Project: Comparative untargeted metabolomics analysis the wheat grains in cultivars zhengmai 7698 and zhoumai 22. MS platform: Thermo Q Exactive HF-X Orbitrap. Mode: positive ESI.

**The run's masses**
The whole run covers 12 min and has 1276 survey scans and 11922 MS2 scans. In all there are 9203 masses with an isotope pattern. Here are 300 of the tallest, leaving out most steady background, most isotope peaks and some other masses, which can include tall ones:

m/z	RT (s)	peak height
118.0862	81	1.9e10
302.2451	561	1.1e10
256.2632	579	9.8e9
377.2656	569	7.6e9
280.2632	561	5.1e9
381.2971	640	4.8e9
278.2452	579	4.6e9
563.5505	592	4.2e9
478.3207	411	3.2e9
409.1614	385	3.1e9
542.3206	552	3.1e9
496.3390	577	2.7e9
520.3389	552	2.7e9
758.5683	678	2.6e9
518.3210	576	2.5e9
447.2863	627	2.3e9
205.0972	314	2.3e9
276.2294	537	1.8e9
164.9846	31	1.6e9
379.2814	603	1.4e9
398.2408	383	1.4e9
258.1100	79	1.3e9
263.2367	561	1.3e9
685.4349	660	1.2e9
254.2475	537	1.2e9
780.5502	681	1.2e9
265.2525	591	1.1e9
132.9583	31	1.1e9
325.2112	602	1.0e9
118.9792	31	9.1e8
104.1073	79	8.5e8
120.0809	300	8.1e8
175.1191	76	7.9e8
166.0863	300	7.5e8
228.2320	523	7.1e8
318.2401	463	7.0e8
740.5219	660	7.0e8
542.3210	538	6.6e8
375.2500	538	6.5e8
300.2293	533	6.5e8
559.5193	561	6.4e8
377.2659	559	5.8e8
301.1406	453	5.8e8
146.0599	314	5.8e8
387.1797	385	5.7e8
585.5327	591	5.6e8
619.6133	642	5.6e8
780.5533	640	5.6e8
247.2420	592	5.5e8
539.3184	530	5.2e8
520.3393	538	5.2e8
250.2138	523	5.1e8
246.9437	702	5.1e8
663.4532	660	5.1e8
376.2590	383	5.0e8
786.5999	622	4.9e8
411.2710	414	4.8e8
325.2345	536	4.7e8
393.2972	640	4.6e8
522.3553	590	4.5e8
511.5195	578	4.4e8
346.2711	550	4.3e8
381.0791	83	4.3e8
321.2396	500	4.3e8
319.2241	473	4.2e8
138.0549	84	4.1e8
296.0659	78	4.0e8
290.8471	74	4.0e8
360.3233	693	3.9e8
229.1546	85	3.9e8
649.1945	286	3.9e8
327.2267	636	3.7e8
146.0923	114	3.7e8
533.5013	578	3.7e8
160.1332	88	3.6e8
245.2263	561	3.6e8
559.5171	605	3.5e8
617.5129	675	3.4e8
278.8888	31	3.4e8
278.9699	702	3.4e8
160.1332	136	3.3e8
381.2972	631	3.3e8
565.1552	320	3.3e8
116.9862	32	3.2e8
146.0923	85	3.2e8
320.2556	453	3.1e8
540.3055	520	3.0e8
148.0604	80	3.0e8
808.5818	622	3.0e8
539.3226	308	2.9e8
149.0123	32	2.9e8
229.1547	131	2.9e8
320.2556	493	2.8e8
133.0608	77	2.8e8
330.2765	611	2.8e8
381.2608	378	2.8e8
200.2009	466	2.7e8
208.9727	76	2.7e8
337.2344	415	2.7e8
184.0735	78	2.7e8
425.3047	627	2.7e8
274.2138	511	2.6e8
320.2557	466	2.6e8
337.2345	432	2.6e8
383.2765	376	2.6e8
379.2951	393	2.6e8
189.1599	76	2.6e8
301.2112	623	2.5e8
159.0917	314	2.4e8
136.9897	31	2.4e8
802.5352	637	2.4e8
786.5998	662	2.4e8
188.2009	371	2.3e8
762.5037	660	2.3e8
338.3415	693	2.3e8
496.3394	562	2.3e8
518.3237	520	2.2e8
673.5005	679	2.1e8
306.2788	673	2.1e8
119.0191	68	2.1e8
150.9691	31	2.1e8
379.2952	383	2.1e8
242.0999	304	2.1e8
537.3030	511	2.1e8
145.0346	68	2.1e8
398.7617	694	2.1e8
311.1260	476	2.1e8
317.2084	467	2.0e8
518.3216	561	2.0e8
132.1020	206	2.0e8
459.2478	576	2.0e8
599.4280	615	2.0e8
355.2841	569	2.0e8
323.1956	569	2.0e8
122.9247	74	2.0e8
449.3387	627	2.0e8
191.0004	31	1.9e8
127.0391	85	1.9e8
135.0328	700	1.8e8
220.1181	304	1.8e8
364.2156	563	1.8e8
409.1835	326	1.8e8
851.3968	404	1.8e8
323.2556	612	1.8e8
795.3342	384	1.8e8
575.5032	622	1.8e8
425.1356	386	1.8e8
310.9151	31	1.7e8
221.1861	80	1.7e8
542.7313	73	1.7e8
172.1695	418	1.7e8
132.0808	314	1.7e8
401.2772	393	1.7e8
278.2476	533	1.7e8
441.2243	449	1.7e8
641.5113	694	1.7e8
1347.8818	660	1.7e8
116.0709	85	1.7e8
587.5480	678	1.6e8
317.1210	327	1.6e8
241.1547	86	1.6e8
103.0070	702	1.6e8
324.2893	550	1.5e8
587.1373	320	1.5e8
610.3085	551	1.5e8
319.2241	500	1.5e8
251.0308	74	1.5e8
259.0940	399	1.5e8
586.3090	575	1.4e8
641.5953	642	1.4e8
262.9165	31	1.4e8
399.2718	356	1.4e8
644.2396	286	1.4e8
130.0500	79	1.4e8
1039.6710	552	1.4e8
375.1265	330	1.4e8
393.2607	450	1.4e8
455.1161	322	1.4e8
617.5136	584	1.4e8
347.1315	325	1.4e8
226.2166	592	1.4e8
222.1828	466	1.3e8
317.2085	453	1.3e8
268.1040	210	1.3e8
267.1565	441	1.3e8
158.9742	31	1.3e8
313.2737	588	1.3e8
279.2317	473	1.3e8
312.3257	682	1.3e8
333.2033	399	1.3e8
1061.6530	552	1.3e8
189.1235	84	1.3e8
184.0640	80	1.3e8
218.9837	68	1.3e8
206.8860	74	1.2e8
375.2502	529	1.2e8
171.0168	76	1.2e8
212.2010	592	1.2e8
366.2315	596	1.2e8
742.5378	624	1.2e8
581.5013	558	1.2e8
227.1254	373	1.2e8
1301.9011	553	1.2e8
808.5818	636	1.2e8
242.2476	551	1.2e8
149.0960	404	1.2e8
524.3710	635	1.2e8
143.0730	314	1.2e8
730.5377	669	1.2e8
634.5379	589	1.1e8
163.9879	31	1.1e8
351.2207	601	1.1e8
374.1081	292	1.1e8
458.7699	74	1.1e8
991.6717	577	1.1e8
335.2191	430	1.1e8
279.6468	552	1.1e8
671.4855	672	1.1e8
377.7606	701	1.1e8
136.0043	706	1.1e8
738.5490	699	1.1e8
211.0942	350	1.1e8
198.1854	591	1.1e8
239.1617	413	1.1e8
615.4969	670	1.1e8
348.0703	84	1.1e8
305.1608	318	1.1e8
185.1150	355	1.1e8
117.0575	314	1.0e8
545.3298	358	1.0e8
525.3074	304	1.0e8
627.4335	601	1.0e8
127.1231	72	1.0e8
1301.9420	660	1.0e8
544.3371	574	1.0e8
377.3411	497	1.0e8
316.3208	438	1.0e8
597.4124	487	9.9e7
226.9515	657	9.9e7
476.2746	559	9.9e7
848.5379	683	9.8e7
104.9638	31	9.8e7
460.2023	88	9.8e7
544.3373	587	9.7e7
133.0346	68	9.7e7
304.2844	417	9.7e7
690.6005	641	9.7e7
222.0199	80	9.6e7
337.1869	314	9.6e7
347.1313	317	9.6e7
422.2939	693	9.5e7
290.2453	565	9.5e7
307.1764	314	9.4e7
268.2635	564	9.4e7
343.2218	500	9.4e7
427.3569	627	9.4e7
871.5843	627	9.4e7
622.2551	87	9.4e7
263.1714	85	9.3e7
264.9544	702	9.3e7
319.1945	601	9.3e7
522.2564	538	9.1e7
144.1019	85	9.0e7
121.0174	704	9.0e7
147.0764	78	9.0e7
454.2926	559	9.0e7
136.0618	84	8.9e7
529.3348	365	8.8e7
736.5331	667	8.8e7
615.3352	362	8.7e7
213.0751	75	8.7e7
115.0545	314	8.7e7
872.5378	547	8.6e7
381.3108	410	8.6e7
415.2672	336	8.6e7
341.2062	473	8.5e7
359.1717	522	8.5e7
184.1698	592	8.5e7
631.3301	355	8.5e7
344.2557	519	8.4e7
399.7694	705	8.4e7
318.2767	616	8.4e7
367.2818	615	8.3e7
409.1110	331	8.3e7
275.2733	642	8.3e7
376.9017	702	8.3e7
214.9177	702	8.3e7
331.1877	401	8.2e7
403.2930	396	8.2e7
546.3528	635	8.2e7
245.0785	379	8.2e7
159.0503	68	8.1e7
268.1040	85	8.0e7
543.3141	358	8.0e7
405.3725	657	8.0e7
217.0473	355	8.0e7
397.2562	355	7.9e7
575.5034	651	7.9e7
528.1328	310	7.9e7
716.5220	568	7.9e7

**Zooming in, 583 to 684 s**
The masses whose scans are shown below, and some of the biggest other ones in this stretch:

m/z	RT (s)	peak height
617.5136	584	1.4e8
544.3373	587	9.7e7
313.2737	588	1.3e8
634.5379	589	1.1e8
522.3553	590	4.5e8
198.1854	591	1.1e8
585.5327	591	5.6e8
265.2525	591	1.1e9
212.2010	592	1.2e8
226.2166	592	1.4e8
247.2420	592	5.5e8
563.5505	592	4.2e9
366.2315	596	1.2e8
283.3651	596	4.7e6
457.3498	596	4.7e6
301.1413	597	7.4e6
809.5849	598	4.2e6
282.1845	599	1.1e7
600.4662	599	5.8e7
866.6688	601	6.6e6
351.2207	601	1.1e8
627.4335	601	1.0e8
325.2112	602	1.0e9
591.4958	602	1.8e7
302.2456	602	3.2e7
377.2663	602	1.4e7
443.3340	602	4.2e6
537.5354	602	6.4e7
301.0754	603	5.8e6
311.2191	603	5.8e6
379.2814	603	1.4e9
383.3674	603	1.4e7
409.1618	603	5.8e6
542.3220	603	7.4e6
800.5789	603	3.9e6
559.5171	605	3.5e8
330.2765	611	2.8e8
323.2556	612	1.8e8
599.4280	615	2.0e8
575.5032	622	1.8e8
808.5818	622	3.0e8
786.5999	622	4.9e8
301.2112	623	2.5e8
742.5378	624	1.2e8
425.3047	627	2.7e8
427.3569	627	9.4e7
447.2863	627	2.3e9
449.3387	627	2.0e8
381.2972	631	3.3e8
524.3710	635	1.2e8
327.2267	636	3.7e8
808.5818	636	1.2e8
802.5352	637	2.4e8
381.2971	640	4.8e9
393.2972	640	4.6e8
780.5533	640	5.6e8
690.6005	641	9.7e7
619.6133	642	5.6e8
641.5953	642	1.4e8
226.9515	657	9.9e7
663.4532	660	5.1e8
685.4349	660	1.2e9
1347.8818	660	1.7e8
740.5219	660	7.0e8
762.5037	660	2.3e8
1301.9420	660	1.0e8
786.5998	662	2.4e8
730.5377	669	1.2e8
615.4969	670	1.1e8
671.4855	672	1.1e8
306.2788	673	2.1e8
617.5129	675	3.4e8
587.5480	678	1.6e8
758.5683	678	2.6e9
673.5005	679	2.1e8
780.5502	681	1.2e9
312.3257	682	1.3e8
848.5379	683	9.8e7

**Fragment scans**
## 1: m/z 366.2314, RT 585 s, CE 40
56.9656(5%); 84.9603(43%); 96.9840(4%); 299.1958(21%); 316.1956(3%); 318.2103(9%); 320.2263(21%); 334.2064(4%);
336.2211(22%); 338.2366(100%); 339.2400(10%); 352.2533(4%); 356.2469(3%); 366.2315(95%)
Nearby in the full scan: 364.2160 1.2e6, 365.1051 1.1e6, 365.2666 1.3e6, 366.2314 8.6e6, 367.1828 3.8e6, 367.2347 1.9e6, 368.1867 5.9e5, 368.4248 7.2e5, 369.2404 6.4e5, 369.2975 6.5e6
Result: Neutral losses: CO to 338.2366, CH2O to 336.2211, CH2O2 to 320.2263.

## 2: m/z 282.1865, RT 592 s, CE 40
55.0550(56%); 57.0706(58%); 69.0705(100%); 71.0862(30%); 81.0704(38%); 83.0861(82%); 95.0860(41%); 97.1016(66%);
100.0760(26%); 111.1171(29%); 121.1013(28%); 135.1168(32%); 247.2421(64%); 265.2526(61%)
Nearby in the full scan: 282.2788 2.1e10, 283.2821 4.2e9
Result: Small ions: 135.1168 C10H15+, 121.1013 C9H13+, 111.1171 C8H15+, 100.0760 C5H10NO+, 97.1016 C7H13+, 95.0860 C7H11+, 83.0861 C6H11+, 81.0704 C6H9+, 71.0862 C5H11+, 69.0705 C5H9+, 57.0706 C4H9+, 55.0550 C4H7+. The spectrum may be mixed.

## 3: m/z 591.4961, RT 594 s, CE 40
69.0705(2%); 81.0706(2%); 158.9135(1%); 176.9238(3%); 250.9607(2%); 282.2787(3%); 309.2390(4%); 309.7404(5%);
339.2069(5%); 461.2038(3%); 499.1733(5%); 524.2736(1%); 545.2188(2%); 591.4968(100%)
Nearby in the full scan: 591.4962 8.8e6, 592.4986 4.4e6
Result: Ion formula probably C35H68NaO5+. This spectrum alone may not be enough to confirm it.

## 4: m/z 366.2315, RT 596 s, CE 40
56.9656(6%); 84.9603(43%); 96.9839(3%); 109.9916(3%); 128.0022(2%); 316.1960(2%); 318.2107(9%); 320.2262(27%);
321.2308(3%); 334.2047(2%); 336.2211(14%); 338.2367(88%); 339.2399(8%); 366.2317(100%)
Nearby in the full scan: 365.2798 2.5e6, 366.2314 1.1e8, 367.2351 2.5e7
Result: Neutral losses: CO to 338.2367, CH2O to 336.2211, CH2O2 to 320.2262.

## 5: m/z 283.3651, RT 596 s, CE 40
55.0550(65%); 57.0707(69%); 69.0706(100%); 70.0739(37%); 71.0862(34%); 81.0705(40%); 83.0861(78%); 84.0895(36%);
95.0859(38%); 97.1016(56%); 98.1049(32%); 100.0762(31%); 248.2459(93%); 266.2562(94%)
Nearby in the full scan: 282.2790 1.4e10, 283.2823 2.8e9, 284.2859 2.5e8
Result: Small ions: 83.0861 C6H11+, 81.0705 C6H9+, 71.0862 C5H11+, 69.0706 C5H9+, 57.0707 C4H9+, 55.0550 C4H7+. The spectrum may be mixed.

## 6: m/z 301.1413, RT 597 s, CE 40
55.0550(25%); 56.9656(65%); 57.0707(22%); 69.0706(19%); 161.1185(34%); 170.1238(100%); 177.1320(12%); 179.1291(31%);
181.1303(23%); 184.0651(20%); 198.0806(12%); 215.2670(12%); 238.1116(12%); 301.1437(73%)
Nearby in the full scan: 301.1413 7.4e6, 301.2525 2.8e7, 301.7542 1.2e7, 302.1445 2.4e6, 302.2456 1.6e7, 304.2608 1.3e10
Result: The ion is C16H22NaO4+. A better scan would help confirm this. The spectrum may be mixed.

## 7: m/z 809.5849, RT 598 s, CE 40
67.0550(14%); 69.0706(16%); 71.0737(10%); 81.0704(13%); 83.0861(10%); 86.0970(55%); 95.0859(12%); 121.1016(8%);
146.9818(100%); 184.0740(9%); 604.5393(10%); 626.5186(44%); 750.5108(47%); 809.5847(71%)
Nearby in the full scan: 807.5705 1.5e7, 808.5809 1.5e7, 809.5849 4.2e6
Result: Tentatively the lipid PC 36:2 (C44H84NO8P, [M+Na]+). The selected precursor is its M+1 isotope peak. Estimated probability 0.67.

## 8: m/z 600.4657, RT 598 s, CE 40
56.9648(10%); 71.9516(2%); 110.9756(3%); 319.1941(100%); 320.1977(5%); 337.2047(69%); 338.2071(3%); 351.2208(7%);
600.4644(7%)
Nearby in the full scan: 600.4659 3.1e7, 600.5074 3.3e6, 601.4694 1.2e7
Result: Candidate ion formulas, none certain: C34H66NO5S+ 0.17.

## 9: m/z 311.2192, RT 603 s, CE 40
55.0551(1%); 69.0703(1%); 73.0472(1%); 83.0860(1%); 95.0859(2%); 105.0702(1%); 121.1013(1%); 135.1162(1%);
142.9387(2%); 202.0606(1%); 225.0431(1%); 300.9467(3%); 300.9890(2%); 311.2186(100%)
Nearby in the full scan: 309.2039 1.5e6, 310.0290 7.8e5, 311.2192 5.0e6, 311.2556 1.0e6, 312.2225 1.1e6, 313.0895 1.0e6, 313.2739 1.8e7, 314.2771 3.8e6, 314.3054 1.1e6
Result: Small ions: 105.0702 C8H9+, 95.0859 C7H11+, 83.0860 C6H11+, 69.0703 C5H9+.

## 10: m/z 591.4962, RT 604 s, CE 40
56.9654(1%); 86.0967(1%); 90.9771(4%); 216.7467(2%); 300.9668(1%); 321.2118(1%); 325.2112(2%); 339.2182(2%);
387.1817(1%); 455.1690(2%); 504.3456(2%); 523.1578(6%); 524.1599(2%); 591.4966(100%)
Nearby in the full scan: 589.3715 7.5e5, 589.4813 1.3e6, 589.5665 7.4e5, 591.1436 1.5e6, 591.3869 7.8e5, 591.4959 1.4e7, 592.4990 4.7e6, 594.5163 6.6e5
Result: Small ions: 86.0967 C5H12N+.

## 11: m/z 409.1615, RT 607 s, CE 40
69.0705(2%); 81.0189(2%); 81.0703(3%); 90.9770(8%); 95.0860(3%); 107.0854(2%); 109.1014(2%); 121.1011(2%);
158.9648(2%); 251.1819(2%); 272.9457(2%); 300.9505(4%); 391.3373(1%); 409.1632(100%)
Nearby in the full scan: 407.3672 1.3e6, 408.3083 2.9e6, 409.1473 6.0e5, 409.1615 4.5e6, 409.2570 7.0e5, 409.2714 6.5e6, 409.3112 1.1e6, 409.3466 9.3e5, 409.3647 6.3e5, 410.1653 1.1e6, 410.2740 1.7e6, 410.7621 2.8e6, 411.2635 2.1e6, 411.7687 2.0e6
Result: Small ions: 121.1011 C9H13+, 109.1014 C8H13+, 107.0854 C8H11+, 95.0860 C7H11+, 81.0703 C6H9+, 69.0705 C5H9+. The spectrum may be mixed.

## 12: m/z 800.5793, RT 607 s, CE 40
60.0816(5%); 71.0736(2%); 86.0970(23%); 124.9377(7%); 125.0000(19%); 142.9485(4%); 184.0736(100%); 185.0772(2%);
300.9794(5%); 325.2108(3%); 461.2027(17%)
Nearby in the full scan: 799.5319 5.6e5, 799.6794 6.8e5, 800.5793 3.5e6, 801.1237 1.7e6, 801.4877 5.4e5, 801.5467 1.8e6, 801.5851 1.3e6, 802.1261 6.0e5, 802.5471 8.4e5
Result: Ion formula probably C44H83NO9P+. Estimated probability 0.88. Likely class: Glycerophospholipids.
Peak formulas, by exact mass: 60.0816 C3H10N+; 86.0970 C5H12N+; 125.0000 C2H6O4P+; 184.0736 C5H15NO4P+

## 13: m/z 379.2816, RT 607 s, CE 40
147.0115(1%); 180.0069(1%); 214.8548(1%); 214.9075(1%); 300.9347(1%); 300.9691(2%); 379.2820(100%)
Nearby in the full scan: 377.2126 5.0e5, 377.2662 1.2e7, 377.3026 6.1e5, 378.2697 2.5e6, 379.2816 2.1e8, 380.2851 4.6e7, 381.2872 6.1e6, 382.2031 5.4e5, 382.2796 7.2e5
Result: Ion formula probably C21H40NaO4+. This ion alone may not settle the call.

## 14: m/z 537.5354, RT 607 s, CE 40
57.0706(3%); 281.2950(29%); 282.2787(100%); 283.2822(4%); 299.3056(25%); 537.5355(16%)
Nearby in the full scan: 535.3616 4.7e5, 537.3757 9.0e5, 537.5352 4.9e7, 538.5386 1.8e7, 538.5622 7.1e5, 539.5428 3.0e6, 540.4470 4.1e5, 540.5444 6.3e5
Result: The ion is C34H69N2O2+.

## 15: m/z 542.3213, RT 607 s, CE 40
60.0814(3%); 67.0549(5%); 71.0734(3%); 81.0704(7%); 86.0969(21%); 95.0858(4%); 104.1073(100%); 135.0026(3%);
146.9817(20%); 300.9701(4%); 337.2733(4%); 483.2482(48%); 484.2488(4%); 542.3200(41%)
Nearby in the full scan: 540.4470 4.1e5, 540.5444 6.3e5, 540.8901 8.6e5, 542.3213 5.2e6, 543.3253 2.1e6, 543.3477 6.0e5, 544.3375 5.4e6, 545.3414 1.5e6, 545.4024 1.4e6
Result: Ion C26H50NNaO7P+, likely [M+Na]+ of C26H50NO7P; structure open. Estimated probability 0.97. Likely class: Glycerophospholipids.
Peak formulas, by exact mass: 67.0549 C5H7+; 81.0704 C6H9+; 86.0969 C5H12N+; 104.1073 C5H14NO+; 146.9817 C2H5NaO4P+; 483.2482 C23H41NaO7P+ (C3H9N lost); 542.3200 precursor

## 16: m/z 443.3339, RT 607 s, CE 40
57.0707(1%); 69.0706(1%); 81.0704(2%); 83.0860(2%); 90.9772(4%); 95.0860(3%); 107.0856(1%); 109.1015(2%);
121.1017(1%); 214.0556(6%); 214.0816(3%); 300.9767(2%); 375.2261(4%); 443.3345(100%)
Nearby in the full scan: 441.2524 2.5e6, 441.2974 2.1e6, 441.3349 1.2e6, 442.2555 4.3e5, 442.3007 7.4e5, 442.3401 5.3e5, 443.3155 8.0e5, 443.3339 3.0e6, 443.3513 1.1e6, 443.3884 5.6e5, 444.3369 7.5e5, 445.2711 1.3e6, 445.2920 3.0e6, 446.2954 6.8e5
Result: Ion formula probably C29H45O3+. The selected precursor is its M+2 isotope peak.

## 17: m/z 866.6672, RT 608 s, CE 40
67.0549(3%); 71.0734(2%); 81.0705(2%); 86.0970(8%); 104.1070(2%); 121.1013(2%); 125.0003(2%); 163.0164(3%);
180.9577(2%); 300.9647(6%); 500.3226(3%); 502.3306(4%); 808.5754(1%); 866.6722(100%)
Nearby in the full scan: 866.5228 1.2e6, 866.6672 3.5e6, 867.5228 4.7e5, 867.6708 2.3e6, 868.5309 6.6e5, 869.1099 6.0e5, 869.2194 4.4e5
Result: Small ions: 121.1013 C9H13+, 104.1070 C5H14NO+, 86.0970 C5H12N+, 81.0705 C6H9+, 67.0549 C5H7+. Possible markers: 104.1070 (choline), 86.0970 (leucine or isoleucine immonium).

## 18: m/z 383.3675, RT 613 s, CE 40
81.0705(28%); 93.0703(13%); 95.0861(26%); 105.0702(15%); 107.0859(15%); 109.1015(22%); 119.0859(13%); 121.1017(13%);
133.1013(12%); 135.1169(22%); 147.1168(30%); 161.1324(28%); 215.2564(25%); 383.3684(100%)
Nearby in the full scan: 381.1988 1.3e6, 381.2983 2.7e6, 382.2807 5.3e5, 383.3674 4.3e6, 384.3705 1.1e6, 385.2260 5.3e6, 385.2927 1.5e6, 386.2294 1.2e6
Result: The ion is C28H47+. Estimated probability 1.00. Likely class: Steroids and steroid derivatives.
Peak formulas, by exact mass: 81.0705 C6H9+; 93.0703 C7H9+; 95.0861 C7H11+; 105.0702 C8H9+; 107.0859 C8H11+; 109.1015 C8H13+; 119.0859 C9H11+; 121.1017 C9H13+; 133.1013 C10H13+; 135.1169 C10H15+; 147.1168 C11H15+; 161.1324 C12H17+; 383.3684 precursor

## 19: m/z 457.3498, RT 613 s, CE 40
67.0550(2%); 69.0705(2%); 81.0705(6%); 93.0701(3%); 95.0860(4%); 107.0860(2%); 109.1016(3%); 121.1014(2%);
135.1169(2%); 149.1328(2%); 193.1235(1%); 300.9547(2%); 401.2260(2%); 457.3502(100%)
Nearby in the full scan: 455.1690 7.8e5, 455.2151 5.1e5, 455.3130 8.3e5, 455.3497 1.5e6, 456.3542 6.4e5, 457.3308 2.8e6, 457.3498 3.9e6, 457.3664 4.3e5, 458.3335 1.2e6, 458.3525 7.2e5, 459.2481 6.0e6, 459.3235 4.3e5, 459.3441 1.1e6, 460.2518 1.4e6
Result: Small ions: 149.1328 C11H17+, 135.1169 C10H15+, 121.1014 C9H13+, 109.1016 C8H13+, 107.0860 C8H11+, 95.0860 C7H11+, 93.0701 C7H9+, 81.0705 C6H9+, 69.0705 C5H9+, 67.0550 C5H7+.

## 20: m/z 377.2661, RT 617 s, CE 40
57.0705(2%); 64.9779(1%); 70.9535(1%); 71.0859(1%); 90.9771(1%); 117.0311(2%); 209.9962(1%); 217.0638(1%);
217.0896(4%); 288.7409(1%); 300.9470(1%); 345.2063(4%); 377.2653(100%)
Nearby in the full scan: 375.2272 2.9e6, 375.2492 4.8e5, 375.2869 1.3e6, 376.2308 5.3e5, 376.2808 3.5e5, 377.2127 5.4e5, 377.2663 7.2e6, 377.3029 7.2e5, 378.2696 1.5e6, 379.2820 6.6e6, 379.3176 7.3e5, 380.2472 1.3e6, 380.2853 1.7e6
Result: Small ions: 71.0859 C5H11+, 57.0705 C4H9+.

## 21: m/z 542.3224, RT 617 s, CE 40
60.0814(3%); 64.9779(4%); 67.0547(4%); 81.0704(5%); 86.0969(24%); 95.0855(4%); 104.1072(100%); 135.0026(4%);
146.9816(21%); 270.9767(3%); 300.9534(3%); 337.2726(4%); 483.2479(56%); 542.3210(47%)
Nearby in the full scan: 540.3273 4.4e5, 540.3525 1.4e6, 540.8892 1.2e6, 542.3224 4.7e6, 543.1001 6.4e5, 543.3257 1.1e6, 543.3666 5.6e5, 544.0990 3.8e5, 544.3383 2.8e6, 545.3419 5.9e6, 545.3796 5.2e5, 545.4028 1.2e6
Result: Ion C26H50NNaO7P+, likely [M+Na]+ of C26H50NO7P; structure open. Estimated probability 0.96. Likely class: Glycerophospholipids.
Peak formulas, by exact mass: 67.0547 C5H7+; 81.0704 C6H9+; 86.0969 C5H12N+; 95.0855 C7H11+; 104.1072 C5H14NO+; 146.9816 C2H5NaO4P+; 337.2726 C19H38NaO3+; 483.2479 C23H41NaO7P+ (C3H9N lost); 542.3210 precursor

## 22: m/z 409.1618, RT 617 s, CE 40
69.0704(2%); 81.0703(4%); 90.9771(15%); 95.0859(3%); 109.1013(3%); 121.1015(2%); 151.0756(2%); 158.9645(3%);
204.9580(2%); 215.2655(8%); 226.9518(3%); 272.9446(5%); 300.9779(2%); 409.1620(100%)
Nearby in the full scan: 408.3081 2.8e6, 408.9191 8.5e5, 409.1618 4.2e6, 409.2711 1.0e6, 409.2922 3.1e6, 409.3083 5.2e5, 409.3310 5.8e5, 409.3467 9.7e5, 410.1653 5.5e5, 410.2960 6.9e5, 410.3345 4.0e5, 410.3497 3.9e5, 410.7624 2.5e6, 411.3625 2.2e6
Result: Ion formula probably C22H26NaO6+. A better scan would help confirm this. The spectrum may be mixed.

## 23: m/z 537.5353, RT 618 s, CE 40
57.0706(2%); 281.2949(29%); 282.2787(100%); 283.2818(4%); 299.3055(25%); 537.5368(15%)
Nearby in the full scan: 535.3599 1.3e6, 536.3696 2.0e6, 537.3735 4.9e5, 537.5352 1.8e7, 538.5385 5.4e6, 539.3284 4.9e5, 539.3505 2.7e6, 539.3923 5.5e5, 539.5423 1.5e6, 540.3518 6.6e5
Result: The ion is C34H69N2O2+.

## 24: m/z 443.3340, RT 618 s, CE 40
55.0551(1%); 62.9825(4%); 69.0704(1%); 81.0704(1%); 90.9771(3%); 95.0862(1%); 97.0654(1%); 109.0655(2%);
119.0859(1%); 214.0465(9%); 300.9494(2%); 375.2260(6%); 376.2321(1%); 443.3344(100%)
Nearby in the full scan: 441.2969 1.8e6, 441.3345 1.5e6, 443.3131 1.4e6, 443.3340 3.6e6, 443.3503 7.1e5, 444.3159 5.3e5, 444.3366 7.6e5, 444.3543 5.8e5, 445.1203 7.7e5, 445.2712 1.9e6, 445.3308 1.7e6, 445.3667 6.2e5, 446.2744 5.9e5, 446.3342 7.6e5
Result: Small ions: 119.0859 C9H11+, 109.0655 C7H9O+, 97.0654 C6H9O+, 95.0862 C7H11+, 81.0704 C6H9+, 69.0704 C5H9+.

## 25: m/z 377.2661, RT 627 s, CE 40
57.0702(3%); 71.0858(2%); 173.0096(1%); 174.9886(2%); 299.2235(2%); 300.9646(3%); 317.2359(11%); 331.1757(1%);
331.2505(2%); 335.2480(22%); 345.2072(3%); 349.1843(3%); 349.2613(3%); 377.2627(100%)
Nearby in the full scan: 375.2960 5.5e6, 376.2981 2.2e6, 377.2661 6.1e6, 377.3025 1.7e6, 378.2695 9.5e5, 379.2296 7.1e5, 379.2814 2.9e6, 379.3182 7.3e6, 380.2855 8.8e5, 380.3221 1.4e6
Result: Small ions: 71.0858 C5H11+, 57.0702 C4H9+.

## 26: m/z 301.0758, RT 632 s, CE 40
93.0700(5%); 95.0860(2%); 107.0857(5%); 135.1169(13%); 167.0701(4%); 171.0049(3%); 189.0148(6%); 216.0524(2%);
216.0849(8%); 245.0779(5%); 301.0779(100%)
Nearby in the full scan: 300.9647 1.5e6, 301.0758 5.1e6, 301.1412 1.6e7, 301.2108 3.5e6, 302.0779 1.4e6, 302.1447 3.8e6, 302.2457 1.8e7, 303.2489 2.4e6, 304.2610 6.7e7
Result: Small ions: 135.1169 C10H15+, 107.0857 C8H11+, 95.0860 C7H11+, 93.0700 C7H9+. The spectrum may be mixed.

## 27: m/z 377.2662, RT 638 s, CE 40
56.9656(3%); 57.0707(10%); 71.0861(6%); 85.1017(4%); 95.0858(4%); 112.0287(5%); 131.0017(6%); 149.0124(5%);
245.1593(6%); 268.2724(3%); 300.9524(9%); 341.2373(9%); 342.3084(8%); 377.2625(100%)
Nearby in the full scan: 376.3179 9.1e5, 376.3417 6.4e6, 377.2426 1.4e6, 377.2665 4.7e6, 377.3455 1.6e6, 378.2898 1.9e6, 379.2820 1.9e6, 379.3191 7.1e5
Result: Small ions: 95.0858 C7H11+, 85.1017 C6H13+, 71.0861 C5H11+, 57.0707 C4H9+.

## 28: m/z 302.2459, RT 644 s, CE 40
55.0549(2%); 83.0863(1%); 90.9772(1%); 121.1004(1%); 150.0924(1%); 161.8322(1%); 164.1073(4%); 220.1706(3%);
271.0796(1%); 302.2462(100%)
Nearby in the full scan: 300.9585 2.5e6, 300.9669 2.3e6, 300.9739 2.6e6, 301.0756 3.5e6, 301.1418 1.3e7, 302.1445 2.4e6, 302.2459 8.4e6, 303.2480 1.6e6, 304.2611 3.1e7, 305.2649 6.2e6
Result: The ion is C18H33NNaO+. This ion alone may not settle the call.

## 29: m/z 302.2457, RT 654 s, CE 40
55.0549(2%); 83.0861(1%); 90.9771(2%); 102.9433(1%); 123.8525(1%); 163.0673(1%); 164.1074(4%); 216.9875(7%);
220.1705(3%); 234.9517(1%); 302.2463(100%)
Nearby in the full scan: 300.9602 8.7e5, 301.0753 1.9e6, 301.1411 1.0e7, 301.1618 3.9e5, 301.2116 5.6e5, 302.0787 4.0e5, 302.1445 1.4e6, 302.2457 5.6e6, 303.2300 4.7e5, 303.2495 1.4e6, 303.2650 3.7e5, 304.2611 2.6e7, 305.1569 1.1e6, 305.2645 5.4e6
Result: The ion is C18H33NNaO+. This ion alone may not settle the call.

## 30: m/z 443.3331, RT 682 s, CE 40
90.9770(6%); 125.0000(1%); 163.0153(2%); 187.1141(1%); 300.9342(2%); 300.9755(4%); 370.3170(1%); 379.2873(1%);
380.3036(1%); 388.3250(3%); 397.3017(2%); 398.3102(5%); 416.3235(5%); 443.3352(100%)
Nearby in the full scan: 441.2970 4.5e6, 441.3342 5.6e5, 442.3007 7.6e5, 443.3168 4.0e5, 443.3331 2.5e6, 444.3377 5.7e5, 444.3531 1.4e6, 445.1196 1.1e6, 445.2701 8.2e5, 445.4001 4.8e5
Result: Neutral losses: HCN to 416.3235.

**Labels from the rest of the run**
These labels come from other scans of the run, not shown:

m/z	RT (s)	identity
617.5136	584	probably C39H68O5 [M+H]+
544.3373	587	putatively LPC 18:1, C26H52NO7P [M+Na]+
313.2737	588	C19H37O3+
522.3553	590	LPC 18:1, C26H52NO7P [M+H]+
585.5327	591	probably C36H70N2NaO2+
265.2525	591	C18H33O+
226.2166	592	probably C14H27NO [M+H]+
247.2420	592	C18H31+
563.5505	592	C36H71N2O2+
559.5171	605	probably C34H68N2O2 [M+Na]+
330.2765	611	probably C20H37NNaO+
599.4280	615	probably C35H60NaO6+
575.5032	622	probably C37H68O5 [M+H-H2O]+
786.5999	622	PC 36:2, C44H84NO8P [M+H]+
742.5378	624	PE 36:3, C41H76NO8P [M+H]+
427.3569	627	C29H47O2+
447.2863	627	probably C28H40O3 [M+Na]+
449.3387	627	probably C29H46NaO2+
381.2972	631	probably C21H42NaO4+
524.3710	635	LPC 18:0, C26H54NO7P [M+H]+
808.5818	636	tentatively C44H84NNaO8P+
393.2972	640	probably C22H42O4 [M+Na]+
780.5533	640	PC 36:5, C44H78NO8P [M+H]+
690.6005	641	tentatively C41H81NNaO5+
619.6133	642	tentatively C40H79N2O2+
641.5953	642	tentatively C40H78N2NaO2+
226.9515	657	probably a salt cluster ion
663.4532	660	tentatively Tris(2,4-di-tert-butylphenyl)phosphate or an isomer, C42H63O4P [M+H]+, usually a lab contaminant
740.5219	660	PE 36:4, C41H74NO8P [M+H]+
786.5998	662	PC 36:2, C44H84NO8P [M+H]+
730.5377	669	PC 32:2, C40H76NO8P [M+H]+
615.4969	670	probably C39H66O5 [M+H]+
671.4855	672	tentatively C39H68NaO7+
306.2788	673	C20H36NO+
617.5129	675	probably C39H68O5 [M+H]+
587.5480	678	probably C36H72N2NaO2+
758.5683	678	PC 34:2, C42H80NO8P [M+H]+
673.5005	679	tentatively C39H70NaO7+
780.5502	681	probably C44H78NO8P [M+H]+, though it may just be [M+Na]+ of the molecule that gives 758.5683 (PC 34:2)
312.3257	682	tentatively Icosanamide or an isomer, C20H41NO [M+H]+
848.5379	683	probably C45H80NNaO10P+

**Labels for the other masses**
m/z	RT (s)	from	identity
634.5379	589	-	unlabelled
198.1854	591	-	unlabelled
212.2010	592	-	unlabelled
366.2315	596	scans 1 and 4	unlabelled
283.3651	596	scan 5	unlabelled
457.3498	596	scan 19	unlabelled
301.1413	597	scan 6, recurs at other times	probably C16H22NaO4+ (the spectrum may be mixed) (perhaps background, or a peak's tail)
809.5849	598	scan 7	perhaps an isotope peak of C44H84NNaO8P+
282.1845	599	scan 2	unlabelled
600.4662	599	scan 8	unlabelled
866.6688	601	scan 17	unlabelled
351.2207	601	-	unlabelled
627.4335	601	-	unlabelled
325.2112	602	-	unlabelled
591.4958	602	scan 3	tentatively C35H68NaO5+
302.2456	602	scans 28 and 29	probably C18H33NNaO+
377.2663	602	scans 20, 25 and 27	unlabelled
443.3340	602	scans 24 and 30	unlabelled
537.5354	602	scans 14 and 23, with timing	probably [M+H]+ of the molecule that gives 559.5171 (C34H68N2O2)
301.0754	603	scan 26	unlabelled
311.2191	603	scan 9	unlabelled
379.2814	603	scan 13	tentatively C21H40NaO4+
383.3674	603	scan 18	C28H47+
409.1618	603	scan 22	tentatively C22H26NaO6+ (the spectrum may be mixed)
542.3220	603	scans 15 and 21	probably C26H50NO7P [M+Na]+
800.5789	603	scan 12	tentatively C44H83NO9P+
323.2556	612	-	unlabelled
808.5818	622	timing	probably [M+Na]+ of the molecule that gives 786.5999 (PC 36:2)
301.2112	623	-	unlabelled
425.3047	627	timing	probably [M+H]+ of the molecule that gives 447.2863 (C28H40O3)
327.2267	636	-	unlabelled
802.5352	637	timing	probably [M+Na]+ of the molecule that gives 780.5533 (PC 36:5)
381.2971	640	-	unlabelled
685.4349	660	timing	probably [M+Na]+ of the molecule that gives 663.4532 (tentatively Tris(2,4-di-tert-butylphenyl)phosphate or an isomer), usually a lab contaminant
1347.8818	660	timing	probably [2M+Na]+ of the molecule that gives 663.4532 (tentatively Tris(2,4-di-tert-butylphenyl)phosphate or an isomer), usually a lab contaminant
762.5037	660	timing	probably [M+Na]+ of the molecule that gives 740.5219 (PE 36:4)
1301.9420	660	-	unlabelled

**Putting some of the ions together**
- At 605 s, 2 masses probably come from one molecule, C34H68N2O2: 559.5171 [M+Na]+ and 537.5354 [M+H]+.
- At 622 s, 2 masses probably come from one molecule, PC 36:2 (C44H84NO8P): 786.5999 [M+H]+ and 808.5818 [M+Na]+.
- At 627 s, 2 masses probably come from one molecule, C28H40O3: 447.2863 [M+Na]+ and 425.3047 [M+H]+.
- At 640 s, 2 masses probably come from one molecule, PC 36:5 (C44H78NO8P): 780.5533 [M+H]+ and 802.5352 [M+Na]+.
- At 660 s, 3 masses probably come from one molecule, tentatively Tris(2,4-di-tert-butylphenyl)phosphate or an isomer (C42H63O4P), usually a lab contaminant: 663.4532 [M+H]+, 685.4349 [M+Na]+ and 1347.8818 [2M+Na]+.
- At 660 s, 2 masses probably come from one molecule, PE 36:4 (C41H74NO8P): 740.5219 [M+H]+ and 762.5037 [M+Na]+.